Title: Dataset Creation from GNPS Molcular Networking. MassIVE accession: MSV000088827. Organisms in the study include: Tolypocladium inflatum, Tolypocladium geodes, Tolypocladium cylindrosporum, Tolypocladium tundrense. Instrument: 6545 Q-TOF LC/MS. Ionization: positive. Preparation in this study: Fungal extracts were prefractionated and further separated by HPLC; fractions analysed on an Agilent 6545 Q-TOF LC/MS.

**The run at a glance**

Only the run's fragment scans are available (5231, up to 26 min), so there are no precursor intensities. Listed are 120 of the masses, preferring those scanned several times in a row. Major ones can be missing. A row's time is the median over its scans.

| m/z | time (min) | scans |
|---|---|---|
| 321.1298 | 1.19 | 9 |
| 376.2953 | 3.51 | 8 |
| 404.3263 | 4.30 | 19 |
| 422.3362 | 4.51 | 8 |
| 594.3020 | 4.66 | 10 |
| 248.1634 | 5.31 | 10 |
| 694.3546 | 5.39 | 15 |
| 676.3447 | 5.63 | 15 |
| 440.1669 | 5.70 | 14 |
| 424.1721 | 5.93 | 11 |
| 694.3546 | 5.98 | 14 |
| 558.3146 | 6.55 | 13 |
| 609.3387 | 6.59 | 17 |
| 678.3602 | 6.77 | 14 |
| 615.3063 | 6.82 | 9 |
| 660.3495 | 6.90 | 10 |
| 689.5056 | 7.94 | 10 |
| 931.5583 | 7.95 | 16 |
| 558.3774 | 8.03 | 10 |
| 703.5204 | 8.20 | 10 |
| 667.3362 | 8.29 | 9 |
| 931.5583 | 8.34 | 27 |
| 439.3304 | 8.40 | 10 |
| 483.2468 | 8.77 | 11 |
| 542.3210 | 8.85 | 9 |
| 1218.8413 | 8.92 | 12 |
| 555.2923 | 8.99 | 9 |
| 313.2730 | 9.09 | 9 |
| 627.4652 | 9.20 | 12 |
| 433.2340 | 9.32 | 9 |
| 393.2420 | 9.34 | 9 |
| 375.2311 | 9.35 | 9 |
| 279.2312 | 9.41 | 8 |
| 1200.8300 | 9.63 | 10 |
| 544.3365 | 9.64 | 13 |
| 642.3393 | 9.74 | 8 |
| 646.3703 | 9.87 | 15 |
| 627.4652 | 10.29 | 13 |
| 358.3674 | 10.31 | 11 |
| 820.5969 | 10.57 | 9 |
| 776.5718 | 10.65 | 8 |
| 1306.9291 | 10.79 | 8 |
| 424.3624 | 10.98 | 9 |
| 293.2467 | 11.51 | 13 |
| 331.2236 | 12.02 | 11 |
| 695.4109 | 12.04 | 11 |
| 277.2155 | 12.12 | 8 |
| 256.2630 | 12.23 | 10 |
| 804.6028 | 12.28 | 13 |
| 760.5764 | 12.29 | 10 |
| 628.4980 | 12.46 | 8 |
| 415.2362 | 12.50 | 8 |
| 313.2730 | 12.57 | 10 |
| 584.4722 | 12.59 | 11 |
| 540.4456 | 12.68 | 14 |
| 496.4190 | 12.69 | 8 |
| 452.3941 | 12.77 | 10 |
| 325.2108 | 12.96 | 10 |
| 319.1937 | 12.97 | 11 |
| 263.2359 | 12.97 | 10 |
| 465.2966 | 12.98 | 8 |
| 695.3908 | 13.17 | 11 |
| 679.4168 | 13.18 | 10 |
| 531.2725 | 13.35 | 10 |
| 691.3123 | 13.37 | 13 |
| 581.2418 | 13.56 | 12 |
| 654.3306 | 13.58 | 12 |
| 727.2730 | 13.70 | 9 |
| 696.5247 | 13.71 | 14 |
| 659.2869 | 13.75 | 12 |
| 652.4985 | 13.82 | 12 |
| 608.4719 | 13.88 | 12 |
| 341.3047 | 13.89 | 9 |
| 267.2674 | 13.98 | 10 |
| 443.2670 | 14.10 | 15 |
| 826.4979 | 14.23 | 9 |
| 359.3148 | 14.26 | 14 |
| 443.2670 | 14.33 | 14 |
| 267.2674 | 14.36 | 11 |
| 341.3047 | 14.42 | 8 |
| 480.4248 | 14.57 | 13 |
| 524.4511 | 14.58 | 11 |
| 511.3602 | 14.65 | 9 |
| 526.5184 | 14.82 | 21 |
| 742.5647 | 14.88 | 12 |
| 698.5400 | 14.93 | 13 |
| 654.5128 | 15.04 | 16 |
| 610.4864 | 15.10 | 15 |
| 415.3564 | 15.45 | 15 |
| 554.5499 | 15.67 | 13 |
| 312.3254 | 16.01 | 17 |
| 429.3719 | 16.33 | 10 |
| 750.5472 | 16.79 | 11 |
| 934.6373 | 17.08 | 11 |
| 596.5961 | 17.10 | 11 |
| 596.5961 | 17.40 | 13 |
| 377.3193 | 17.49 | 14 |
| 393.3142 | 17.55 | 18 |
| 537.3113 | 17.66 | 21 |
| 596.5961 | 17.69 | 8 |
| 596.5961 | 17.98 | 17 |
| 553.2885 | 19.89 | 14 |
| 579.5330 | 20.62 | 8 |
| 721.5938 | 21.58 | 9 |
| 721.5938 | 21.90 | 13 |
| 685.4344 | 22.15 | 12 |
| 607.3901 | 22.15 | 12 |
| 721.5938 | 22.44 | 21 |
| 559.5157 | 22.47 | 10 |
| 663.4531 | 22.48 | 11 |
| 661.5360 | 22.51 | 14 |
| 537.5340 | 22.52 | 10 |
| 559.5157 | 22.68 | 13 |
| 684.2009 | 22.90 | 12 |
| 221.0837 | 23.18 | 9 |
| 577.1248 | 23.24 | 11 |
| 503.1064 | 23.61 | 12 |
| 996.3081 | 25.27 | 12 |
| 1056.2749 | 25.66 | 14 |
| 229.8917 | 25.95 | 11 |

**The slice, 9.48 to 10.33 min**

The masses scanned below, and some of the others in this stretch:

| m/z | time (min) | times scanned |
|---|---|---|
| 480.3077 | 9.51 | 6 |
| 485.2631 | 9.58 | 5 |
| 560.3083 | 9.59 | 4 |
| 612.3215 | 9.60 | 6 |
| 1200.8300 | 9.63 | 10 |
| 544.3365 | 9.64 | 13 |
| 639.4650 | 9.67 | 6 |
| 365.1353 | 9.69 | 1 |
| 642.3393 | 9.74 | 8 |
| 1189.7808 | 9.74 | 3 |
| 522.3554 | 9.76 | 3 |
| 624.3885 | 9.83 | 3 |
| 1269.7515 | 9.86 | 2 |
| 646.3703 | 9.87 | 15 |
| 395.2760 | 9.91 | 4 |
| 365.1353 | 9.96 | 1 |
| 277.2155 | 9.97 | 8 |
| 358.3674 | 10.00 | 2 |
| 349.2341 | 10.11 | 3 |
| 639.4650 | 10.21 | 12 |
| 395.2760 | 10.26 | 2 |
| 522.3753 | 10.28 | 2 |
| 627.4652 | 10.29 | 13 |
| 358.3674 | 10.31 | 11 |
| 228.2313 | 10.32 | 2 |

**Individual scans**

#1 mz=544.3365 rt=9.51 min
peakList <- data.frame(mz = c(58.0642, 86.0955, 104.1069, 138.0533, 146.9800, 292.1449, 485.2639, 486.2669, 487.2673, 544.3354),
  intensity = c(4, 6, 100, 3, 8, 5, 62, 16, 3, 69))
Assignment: Ion C26H52NNaO7P+, likely [M+Na]+ of C26H52NO7P; structure open. (p = 0.98).
Peaks: 86.0955 C5H12N+; 104.1069 C5H14NO+; 485.2639 C23H43NaO7P+ (C3H9N lost); 544.3354 precursor

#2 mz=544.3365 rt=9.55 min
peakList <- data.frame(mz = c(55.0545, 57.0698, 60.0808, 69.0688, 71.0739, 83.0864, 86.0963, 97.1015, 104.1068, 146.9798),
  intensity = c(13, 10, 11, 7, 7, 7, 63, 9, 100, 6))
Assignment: Ion formula C26H52NNaO7P+; adduct and structure open. (p = 0.97). Class: Glycerophospholipids. A better scan would help confirm this.
Peaks: 55.0545 C4H7+; 57.0698 C4H9+; 60.0808 C3H10N+; 69.0688 C5H9+; 83.0864 C6H11+; 86.0963 C5H12N+; 97.1015 C7H13+; 104.1068 C5H14NO+

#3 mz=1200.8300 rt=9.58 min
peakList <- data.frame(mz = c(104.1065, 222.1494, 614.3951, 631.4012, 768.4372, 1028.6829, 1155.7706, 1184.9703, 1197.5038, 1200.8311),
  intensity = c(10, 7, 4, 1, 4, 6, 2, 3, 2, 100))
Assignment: Tentatively CCC(=O)C=CCC(C)CC(NC(=O)C1CC(C)CN1C(=O)C=CC(C)CC)C(=O)NC(C(=O)NC(C)(C)C(=O)NC(CC(C)C)C(=O)NC(CC(C)C)C(=O)NC(C)(C)C(=O)NC(C)(C)C(=O)NCCC(=O)NC(C)CN(C)C)C(O)C(C)C or a related isomer (C62H109N11O12, [M+H]+). (p = 0.51).
Peaks: 104.1065 C5H14NO+; 222.1494 C13H20NO2+; 1155.7706 C60H103N10O12+ (C2H7N lost); 1200.8311 precursor
Possible structures (probability): CCC(=O)C=CCC(C)CC(NC(=O)C1CC(C)CN1C(=O)C=CC(C)CC)C(=O)NC(C(=O)NC(C)(C)C(=O)NC(CC(C)C)C(=O)NC(CC(C)C)C(=O)NC(C)(C)C(=O)NC(C)(C)C(=O)NCCC(=O)NC(C)CN(C)C)C(O)C(C)C as [M+H]+ 26%; CCC1NC(=O)C(C2OCC=CCC2C)N(C)C(=O)C(C(C)C)N(C)C(=O)C(CC(C)C)N(C)C(=O)C(CC(C)C)N(C)C(=O)C(C)NC(=O)C(C)NC(=O)C(CC(C)C)N(C)C(=O)C(C(C)C)NC(=O)C(CC(C)C)N(C)C(=O)CN(C)C1=O as [M+H]+ 11%; C=CC=CCC(C)C(O)C1C(=O)NC(CC)C(=O)N(C)CC(=O)N(C)C(CCC)C(=O)NC(C(C)C)C(=O)N(C)C(CC(C)C)C(=O)NC(C)C(=O)NC(C)C(=O)N(C)C(CC(C)C)C(=O)N(C)C(CC(C)C)C(=O)N(C)C(C(C)C)C(=O)N1C as [M+H]+ 5%; Cyclosporin C, CC=CCC(C)C(O)C1C(=O)NC(C(C)O)C(=O)N(C)CC(=O)N(C)C(CC(C)C)C(=O)NC(C(C)C)C(=O)N(C)C(CC(C)C)C(=O)NC(C)C(=O)NC(C)C(=O)N(C)C(CC(C)C)C(=O)N(C)C(CC(C)C)C(=O)N(C)C(C(C)C)C(=O)N1C as [M+H-H2O]+ 4%; Leucinostatin A, CCC(=O)CC(O)CC(C)CC(NC(=O)C1CC(C)CN1C(=O)C=CC(C)CC)C(=O)NC(C(=O)NC(C)(C)C(=O)NC(CC(C)C)C(=O)NC(CC(C)C)C(=O)NC(C)(C)C(=O)NC(C)(C)C(=O)NCCC(=O)NC(C)CN(C)C)C(O)C(C)C as [M+H-H2O]+ 4%; not listed 50%

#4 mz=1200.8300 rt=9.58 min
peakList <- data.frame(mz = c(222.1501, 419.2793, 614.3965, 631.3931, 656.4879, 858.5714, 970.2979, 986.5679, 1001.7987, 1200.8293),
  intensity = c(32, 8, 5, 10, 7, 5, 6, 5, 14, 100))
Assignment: Ion C62H110N11O12+, likely [M+H]+ of C62H109N11O12; structure open.

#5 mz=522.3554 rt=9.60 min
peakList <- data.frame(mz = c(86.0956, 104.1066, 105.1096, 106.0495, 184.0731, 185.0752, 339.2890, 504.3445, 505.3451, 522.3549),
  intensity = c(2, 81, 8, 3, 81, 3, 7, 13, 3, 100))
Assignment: LPC 18:1, C26H52NO7P, [M+H]+; lysophosphatidylcholine by its class-specific fragments.
Peaks: 104.1066 C5H14NO+; 184.0731 C5H15NO4P+; 339.2890 C21H39O3+; 504.3445 C26H51NO6P+ (H2O lost); 522.3549 precursor

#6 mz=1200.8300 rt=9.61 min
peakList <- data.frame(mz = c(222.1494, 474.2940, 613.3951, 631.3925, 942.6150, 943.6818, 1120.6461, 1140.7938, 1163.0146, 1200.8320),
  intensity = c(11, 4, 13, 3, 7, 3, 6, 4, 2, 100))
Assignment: Ion C62H110N11O12+, likely [M+H]+ of C62H109N11O12; structure open. (p = 0.75).
Peaks: 222.1494 C13H20NO2+; 1200.8320 precursor
Possible structures for C62H109N11O12 [M+H]+ (probability): CCC(=O)C=CCC(C)CC(NC(=O)C1CC(C)CN1C(=O)C=CC(C)CC)C(=O)NC(C(=O)NC(C)(C)C(=O)NC(CC(C)C)C(=O)NC(CC(C)C)C(=O)NC(C)(C)C(=O)NC(C)(C)C(=O)NCCC(=O)NC(C)CN(C)C)C(O)C(C)C 20%; C=C(C)C1NC(=O)C(CC(C)C)N(C)C(=O)CN(C)C(=O)C(CC)NC(=O)C(C(O)C(C)CC=CC)N(C)C(=O)C(C(C)C)N(C)C(=O)C(CC(C)C)N(C)C(=O)C(CC(C)C)N(C)C(=O)C(C)NC(=O)C(C)NC(=O)C(CC(C)C)N(C)C1=O 7%; CC=CCC(C)C(O)C1C(=O)NC(CC)C(=O)N(C)CC(=O)N(C)C(CC(C)C)C(=O)NC(C(C)C)C(=O)N(C)C(CC(C)C)C(=O)NC(C)C(=O)NC(C)C(=O)N(C)C(CC(C)C)C(=O)N(C)C(CC(C)C)C(=O)N(C)C(=C(C)C)C(=O)N1C 4%; C=CC=CCC(C)C(O)C1C(=O)NC(CC)C(=O)N(C)CC(=O)N(C)C(CCC)C(=O)NC(C(C)C)C(=O)N(C)C(CC(C)C)C(=O)NC(C)C(=O)NC(C)C(=O)N(C)C(CC(C)C)C(=O)N(C)C(CC(C)C)C(=O)N(C)C(C(C)C)C(=O)N1C 4%; CCC1NC(=O)C(C2OCC=CCC2C)N(C)C(=O)C(C(C)C)N(C)C(=O)C(CC(C)C)N(C)C(=O)C(CC(C)C)N(C)C(=O)C(C)NC(=O)C(C)NC(=O)C(CC(C)C)N(C)C(=O)C(C(C)C)NC(=O)C(CC(C)C)N(C)C(=O)CN(C)C1=O 4%; not listed 61%

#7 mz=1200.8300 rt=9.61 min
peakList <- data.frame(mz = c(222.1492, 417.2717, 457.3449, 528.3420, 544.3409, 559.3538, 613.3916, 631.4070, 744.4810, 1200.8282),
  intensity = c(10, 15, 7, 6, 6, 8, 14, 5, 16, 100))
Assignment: Ion formula C62H110N11O12+; adduct and structure open. (p = 0.99).
Peaks: 222.1492 C13H20NO2+; 1200.8282 precursor

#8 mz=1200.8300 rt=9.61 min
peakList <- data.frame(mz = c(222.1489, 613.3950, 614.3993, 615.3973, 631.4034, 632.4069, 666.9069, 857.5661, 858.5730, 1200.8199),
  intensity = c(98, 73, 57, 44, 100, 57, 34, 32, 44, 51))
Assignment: Ion formula C62H110N11O12+; adduct and structure open. (p = 1.00).
Peaks: 222.1489 C13H20NO2+; 1200.8199 precursor

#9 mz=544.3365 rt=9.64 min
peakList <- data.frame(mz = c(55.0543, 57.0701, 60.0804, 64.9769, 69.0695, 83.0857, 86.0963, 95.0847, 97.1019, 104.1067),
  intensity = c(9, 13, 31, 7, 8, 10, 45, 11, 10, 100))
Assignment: Tentatively the lipid LPC 18:1 (C26H52NO7P, [M+Na]+). (p = 0.58).
Peaks: 55.0543 C4H7+; 57.0701 C4H9+; 60.0804 C3H10N+; 69.0695 C5H9+; 83.0857 C6H11+; 86.0963 C5H12N+; 95.0847 C7H11+; 97.1019 C7H13+; 104.1067 C5H14NO+

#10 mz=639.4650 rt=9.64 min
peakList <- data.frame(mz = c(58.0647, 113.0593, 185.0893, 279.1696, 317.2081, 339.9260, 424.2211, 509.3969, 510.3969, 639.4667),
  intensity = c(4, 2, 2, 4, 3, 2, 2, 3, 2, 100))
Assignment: Small ions: 58.0647 C3H8N+. Formula: undetermined. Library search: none.

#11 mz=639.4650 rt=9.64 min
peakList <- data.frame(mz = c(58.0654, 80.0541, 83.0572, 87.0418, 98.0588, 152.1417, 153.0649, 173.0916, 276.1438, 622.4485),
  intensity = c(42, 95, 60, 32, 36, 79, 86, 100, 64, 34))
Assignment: Small ions: 173.0916 C7H13N2O3+, 58.0654 C3H8N+. Formula: undetermined. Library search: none.

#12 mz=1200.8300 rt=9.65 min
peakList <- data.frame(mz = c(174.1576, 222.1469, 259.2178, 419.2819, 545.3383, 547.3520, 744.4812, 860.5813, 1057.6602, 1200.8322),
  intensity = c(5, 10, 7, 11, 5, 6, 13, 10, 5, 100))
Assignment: Tentatively CCC(=O)C=CCC(C)CC(NC(=O)C1CC(C)CN1C(=O)C=CC(C)CC)C(=O)NC(C(=O)NC(C)(C)C(=O)NC(CC(C)C)C(=O)NC(CC(C)C)C(=O)NC(C)(C)C(=O)NC(C)(C)C(=O)NCCC(=O)NC(C)CN(C)C)C(O)C(C)C or a related isomer (C62H109N11O12, [M+H]+). (p = 0.51). Class: Peptidomimetics.
Peaks: 259.2178 C17H27N2+; 1057.6602 C53H89N10O12+; 1200.8322 precursor
Possible structures for C62H109N11O12 [M+H]+ (probability): CCC(=O)C=CCC(C)CC(NC(=O)C1CC(C)CN1C(=O)C=CC(C)CC)C(=O)NC(C(=O)NC(C)(C)C(=O)NC(CC(C)C)C(=O)NC(CC(C)C)C(=O)NC(C)(C)C(=O)NC(C)(C)C(=O)NCCC(=O)NC(C)CN(C)C)C(O)C(C)C 26%; C=C(C)C1NC(=O)C(CC(C)C)N(C)C(=O)CN(C)C(=O)C(CC)NC(=O)C(C(O)C(C)CC=CC)N(C)C(=O)C(C(C)C)N(C)C(=O)C(CC(C)C)N(C)C(=O)C(CC(C)C)N(C)C(=O)C(C)NC(=O)C(C)NC(=O)C(CC(C)C)N(C)C1=O 8%; CC=CCC(C)C(O)C1C(=O)NC(CC)C(=O)N(C)CC(=O)N(C)C(CC(C)C)C(=O)NC(C(C)C)C(=O)N(C)C(CC(C)C)C(=O)NC(C)C(=O)NC(C)C(=O)N(C)C(CC(C)C)C(=O)N(C)C(CC(C)C)C(=O)N(C)C(=C(C)C)C(=O)N1C 6%; C=CC=CCC(C)C(O)C1C(=O)NC(CC)C(=O)N(C)CC(=O)N(C)C(CCC)C(=O)NC(C(C)C)C(=O)N(C)C(CC(C)C)C(=O)NC(C)C(=O)NC(C)C(=O)N(C)C(CC(C)C)C(=O)N(C)C(CC(C)C)C(=O)N(C)C(C(C)C)C(=O)N1C 6%; C=C1C(=O)N(C)C(C(C)C)C(=O)NC(C(C)C)C(=O)N(C)C(CC(C)C)C(=O)NC(C)C(=O)NC(C)C(=O)N(C)C(CC(C)C)C(=O)N(C)C(CC(C)C)C(=O)N(C)C(C(C)C)C(=O)N(C)C(C(O)C(C)CC=CC)C(=O)NC(CC)C(=O)N1C 4%; not listed 50%

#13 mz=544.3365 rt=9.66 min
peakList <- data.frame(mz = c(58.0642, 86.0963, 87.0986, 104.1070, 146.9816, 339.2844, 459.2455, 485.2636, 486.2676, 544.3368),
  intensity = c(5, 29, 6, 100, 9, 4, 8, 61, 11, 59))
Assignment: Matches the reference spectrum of LPC 18:1: C26H52NO7P, ion [M+Na]+.
Peaks: 86.0963 C5H12N+; 104.1070 C5H14NO+; 146.9816 C2H5NaO4P+; 339.2844 C19H40NaO3+; 485.2636 C23H43NaO7P+ (C3H9N lost); 544.3368 precursor

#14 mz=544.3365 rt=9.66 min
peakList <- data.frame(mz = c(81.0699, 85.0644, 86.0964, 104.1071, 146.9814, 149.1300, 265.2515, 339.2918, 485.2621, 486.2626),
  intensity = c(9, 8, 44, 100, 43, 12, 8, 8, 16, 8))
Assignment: C26H52NO7P, [M+Na]+: LPC 18:1 or an isomer (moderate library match).
Peaks: 81.0699 C6H9+; 86.0964 C5H12N+; 104.1071 C5H14NO+; 146.9814 C2H5NaO4P+; 485.2621 C23H43NaO7P+ (C3H9N lost)

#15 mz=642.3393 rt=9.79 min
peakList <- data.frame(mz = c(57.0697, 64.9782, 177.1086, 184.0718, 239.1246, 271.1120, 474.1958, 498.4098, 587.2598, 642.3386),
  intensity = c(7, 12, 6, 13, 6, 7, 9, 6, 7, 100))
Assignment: Small ions: 57.0697 C4H9+. Formula: undetermined. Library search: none.

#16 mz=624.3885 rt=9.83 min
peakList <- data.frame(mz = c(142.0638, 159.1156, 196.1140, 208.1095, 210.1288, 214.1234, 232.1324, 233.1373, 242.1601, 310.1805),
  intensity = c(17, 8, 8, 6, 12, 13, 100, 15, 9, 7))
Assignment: Tentative composition C37H54NO7+. (p = 0.83).
Peaks: 159.1156 C12H15+; 210.1288 C15H16N+; 214.1234 C14H16NO+; 232.1324 C14H18NO2+; 310.1805 C20H24NO2+

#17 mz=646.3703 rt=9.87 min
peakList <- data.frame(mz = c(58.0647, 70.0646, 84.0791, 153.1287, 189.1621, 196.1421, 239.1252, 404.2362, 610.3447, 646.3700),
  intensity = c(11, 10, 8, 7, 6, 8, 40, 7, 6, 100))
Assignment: Tentative composition C37H53NNaO7+. This ion alone may not settle the call. (p = 0.81).
Peaks: 58.0647 C3H8N+; 70.0646 C4H8N+; 239.1252 C11H20NaO4+; 404.2362 C27H32O3+•; 646.3700 precursor

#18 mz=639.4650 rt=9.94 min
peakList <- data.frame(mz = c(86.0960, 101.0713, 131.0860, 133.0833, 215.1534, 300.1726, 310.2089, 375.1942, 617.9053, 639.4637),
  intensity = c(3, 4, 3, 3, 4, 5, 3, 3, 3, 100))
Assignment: Small ions: 131.0860 C10H11+, 101.0713 C4H9N2O+, 86.0960 C5H12N+. Formula: undetermined. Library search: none.

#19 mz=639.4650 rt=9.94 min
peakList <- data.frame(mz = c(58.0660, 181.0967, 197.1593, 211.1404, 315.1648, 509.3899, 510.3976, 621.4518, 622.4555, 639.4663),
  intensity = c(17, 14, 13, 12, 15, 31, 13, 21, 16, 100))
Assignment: Precursor loses H2O to 621.4518. Small ions: 58.0660 C3H8N+. Formula: undetermined. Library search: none.

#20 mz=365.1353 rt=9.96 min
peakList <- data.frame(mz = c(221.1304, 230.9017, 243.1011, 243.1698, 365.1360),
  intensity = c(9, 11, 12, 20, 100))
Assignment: Tentative composition C20H22NaO5+.

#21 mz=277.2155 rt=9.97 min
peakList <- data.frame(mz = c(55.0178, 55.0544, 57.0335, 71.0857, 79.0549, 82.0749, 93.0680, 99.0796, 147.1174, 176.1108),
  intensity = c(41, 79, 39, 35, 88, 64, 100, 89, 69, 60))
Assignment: Ion formula C18H29O2+; adduct and structure open.

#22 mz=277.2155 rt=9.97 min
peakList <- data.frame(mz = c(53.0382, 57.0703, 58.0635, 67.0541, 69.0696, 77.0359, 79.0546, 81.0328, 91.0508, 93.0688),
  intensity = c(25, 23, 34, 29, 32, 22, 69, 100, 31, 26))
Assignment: Ion C18H29O2+, likely [M+H]+ of C18H28O2; structure open. (p = 0.87).
Peaks: 53.0382 C4H5+; 57.0703 C4H9+; 67.0541 C5H7+; 69.0696 C5H9+; 79.0546 C6H7+; 81.0328 C5H5O+; 93.0688 C7H9+

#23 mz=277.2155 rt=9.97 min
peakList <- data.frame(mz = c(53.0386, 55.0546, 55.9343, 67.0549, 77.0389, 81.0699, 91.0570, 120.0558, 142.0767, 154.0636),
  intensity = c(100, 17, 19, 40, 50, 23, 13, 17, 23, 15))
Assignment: Ion C18H29O2+, likely [M+H]+ of C18H28O2; structure open. (p = 0.79).
Peaks: 53.0386 C4H5+; 55.0546 C4H7+; 67.0549 C5H7+; 77.0389 C6H5+; 81.0699 C6H9+; 120.0558 C8H8O+•; 142.0767 C11H10+•

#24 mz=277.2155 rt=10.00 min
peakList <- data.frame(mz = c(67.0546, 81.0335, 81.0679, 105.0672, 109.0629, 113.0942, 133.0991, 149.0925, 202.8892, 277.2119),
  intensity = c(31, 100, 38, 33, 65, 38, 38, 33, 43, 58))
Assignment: Small ions: 67.0546 C5H7+. Formula: undetermined. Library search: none.

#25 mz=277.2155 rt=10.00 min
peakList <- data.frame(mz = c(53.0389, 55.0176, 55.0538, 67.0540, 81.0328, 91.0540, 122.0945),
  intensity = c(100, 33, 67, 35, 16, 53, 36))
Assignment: Ion C18H29O2+, likely [M+H]+ of C18H28O2; structure open. (p = 0.74).
Peaks: 53.0389 C4H5+; 55.0176 C3H3O+; 55.0538 C4H7+; 67.0540 C5H7+; 81.0328 C5H5O+; 91.0540 C7H7+

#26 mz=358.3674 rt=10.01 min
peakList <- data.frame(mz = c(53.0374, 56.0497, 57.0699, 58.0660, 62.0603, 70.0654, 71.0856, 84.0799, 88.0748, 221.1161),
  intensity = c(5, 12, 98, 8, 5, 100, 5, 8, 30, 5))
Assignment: Ion formula C22H48NO2+; adduct and structure open. A better scan would help confirm this. (p = 0.98).
Peaks: 57.0699 C4H9+; 71.0856 C5H11+

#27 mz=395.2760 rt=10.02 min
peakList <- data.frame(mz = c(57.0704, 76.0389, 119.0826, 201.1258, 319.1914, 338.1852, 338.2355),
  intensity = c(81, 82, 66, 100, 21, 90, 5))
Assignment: Small ions: 76.0389 C2H6NO2+, 57.0704 C4H9+. Formula: undetermined. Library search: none.

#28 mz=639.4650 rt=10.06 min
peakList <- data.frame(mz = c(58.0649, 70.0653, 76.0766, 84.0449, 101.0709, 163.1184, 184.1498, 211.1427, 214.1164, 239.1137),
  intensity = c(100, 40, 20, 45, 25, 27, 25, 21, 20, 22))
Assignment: Small ions: 101.0709 C4H9N2O+, 84.0449 C4H6NO+, 76.0766 C3H10NO+, 70.0653 C4H8N+, 58.0649 C3H8N+. Formula: undetermined. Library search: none.

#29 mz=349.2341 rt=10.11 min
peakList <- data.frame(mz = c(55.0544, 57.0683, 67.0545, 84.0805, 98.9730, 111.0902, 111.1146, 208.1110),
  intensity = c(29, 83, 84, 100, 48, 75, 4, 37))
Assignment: Small ions: 84.0805 C5H10N+, 67.0545 C5H7+, 55.0544 C4H7+. Formula: undetermined. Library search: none.

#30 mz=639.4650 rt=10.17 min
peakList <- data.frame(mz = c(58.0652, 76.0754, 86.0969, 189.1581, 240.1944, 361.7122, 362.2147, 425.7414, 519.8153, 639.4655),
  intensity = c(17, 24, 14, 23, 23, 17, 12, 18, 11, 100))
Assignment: Small ions: 86.0969 C5H12N+, 76.0754 C3H10NO+, 58.0652 C3H8N+. Formula: undetermined. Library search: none.

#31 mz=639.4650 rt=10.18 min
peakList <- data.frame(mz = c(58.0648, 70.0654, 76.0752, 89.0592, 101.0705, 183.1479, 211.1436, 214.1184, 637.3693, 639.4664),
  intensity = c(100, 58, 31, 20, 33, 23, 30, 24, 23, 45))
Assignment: Small ions: 101.0705 C4H9N2O+, 89.0592 C4H9O2+, 76.0752 C3H10NO+, 70.0654 C4H8N+, 58.0648 C3H8N+. Formula: undetermined. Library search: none.

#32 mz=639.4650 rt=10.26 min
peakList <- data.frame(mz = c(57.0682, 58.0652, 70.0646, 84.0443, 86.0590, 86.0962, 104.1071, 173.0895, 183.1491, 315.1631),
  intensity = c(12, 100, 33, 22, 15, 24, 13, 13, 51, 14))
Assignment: Small ions: 104.1071 C5H14NO+, 86.0962 C5H12N+, 86.0590 C4H8NO+, 84.0443 C4H6NO+, 70.0646 C4H8N+, 58.0652 C3H8N+. Formula: undetermined. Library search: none.

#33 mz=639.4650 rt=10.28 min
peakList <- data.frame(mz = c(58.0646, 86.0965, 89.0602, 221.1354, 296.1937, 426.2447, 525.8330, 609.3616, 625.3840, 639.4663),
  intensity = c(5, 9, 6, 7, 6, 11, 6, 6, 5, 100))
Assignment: Small ions: 89.0602 C4H9O2+, 86.0965 C5H12N+, 58.0646 C3H8N+. Formula: undetermined. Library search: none.

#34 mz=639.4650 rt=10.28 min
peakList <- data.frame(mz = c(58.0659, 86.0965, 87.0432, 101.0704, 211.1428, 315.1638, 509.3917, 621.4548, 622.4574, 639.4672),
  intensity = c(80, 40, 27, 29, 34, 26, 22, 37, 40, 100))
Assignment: Precursor loses H2O to 621.4548. Small ions: 101.0704 C4H9N2O+, 87.0432 C4H7O2+, 86.0965 C5H12N+, 58.0659 C3H8N+. Formula: undetermined. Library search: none.

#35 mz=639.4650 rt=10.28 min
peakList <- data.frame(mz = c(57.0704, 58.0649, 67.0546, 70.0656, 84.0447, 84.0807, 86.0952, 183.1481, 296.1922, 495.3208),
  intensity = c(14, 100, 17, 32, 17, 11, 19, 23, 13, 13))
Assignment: Small ions: 84.0807 C5H10N+, 84.0447 C4H6NO+, 70.0656 C4H8N+, 67.0546 C5H7+, 58.0649 C3H8N+, 57.0704 C4H9+. Formula: undetermined. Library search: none.

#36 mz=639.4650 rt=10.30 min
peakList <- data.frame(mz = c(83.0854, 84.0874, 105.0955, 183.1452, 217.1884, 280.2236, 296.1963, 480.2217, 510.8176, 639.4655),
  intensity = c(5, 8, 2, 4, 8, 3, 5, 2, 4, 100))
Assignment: Small ions: 83.0854 C6H11+. Formula: undetermined. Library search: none.

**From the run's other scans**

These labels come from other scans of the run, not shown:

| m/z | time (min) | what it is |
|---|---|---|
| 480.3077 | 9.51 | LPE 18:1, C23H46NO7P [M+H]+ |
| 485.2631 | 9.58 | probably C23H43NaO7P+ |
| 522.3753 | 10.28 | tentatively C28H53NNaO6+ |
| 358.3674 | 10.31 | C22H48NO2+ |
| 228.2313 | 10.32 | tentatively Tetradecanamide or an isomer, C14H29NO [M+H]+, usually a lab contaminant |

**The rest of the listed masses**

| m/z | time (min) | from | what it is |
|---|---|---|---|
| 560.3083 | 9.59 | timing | probably [M+K]+ of the molecule that gives 544.3365 (putatively LPC 18:1) |
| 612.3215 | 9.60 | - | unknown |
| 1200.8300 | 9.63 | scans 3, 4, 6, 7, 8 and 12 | tentatively CCC(=O)C=CCC(C)CC(NC(=O)C1CC(C)CN1C(=O)C=CC(C)CC)C(=O)NC(C(=O)NC(C)(C)C(=O)NC(CC(C)C)C(=O)NC(CC(C)C)C(=O)NC(C)(C)C(=O)NC(C)(C)C(=O)NCCC(=O)NC(C)CN(C)C)C(O)C(C)C or an isomer, C62H109N11O12 [M+H]+ |
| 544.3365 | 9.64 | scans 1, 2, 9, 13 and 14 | putatively LPC 18:1, C26H52NO7P [M+Na]+ |
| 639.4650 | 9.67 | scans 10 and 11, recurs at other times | unknown (perhaps background, or a peak's tail) |
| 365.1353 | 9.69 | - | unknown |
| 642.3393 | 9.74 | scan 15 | unknown |
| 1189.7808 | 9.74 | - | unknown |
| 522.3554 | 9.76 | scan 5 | LPC 18:1, C26H52NO7P [M+H]+ |
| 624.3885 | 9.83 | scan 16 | tentatively C37H54NO7+ |
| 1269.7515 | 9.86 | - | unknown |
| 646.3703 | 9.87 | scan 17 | tentatively C37H53NNaO7+ |
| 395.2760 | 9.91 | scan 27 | unknown |
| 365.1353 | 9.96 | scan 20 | tentatively C20H22NaO5+ |
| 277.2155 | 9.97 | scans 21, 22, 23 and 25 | probably C18H28O2 [M+H]+ |
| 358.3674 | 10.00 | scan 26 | probably C22H48NO2+ |
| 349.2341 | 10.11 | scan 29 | unknown |
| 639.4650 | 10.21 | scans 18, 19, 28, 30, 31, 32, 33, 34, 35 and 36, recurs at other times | unknown (perhaps background, or a peak's tail) |
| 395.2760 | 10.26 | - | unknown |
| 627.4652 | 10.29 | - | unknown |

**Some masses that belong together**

- At 9.64 min, 2 masses probably come from one molecule, putatively LPC 18:1 (C26H52NO7P): 544.3365 [M+Na]+ and 560.3083 [M+K]+.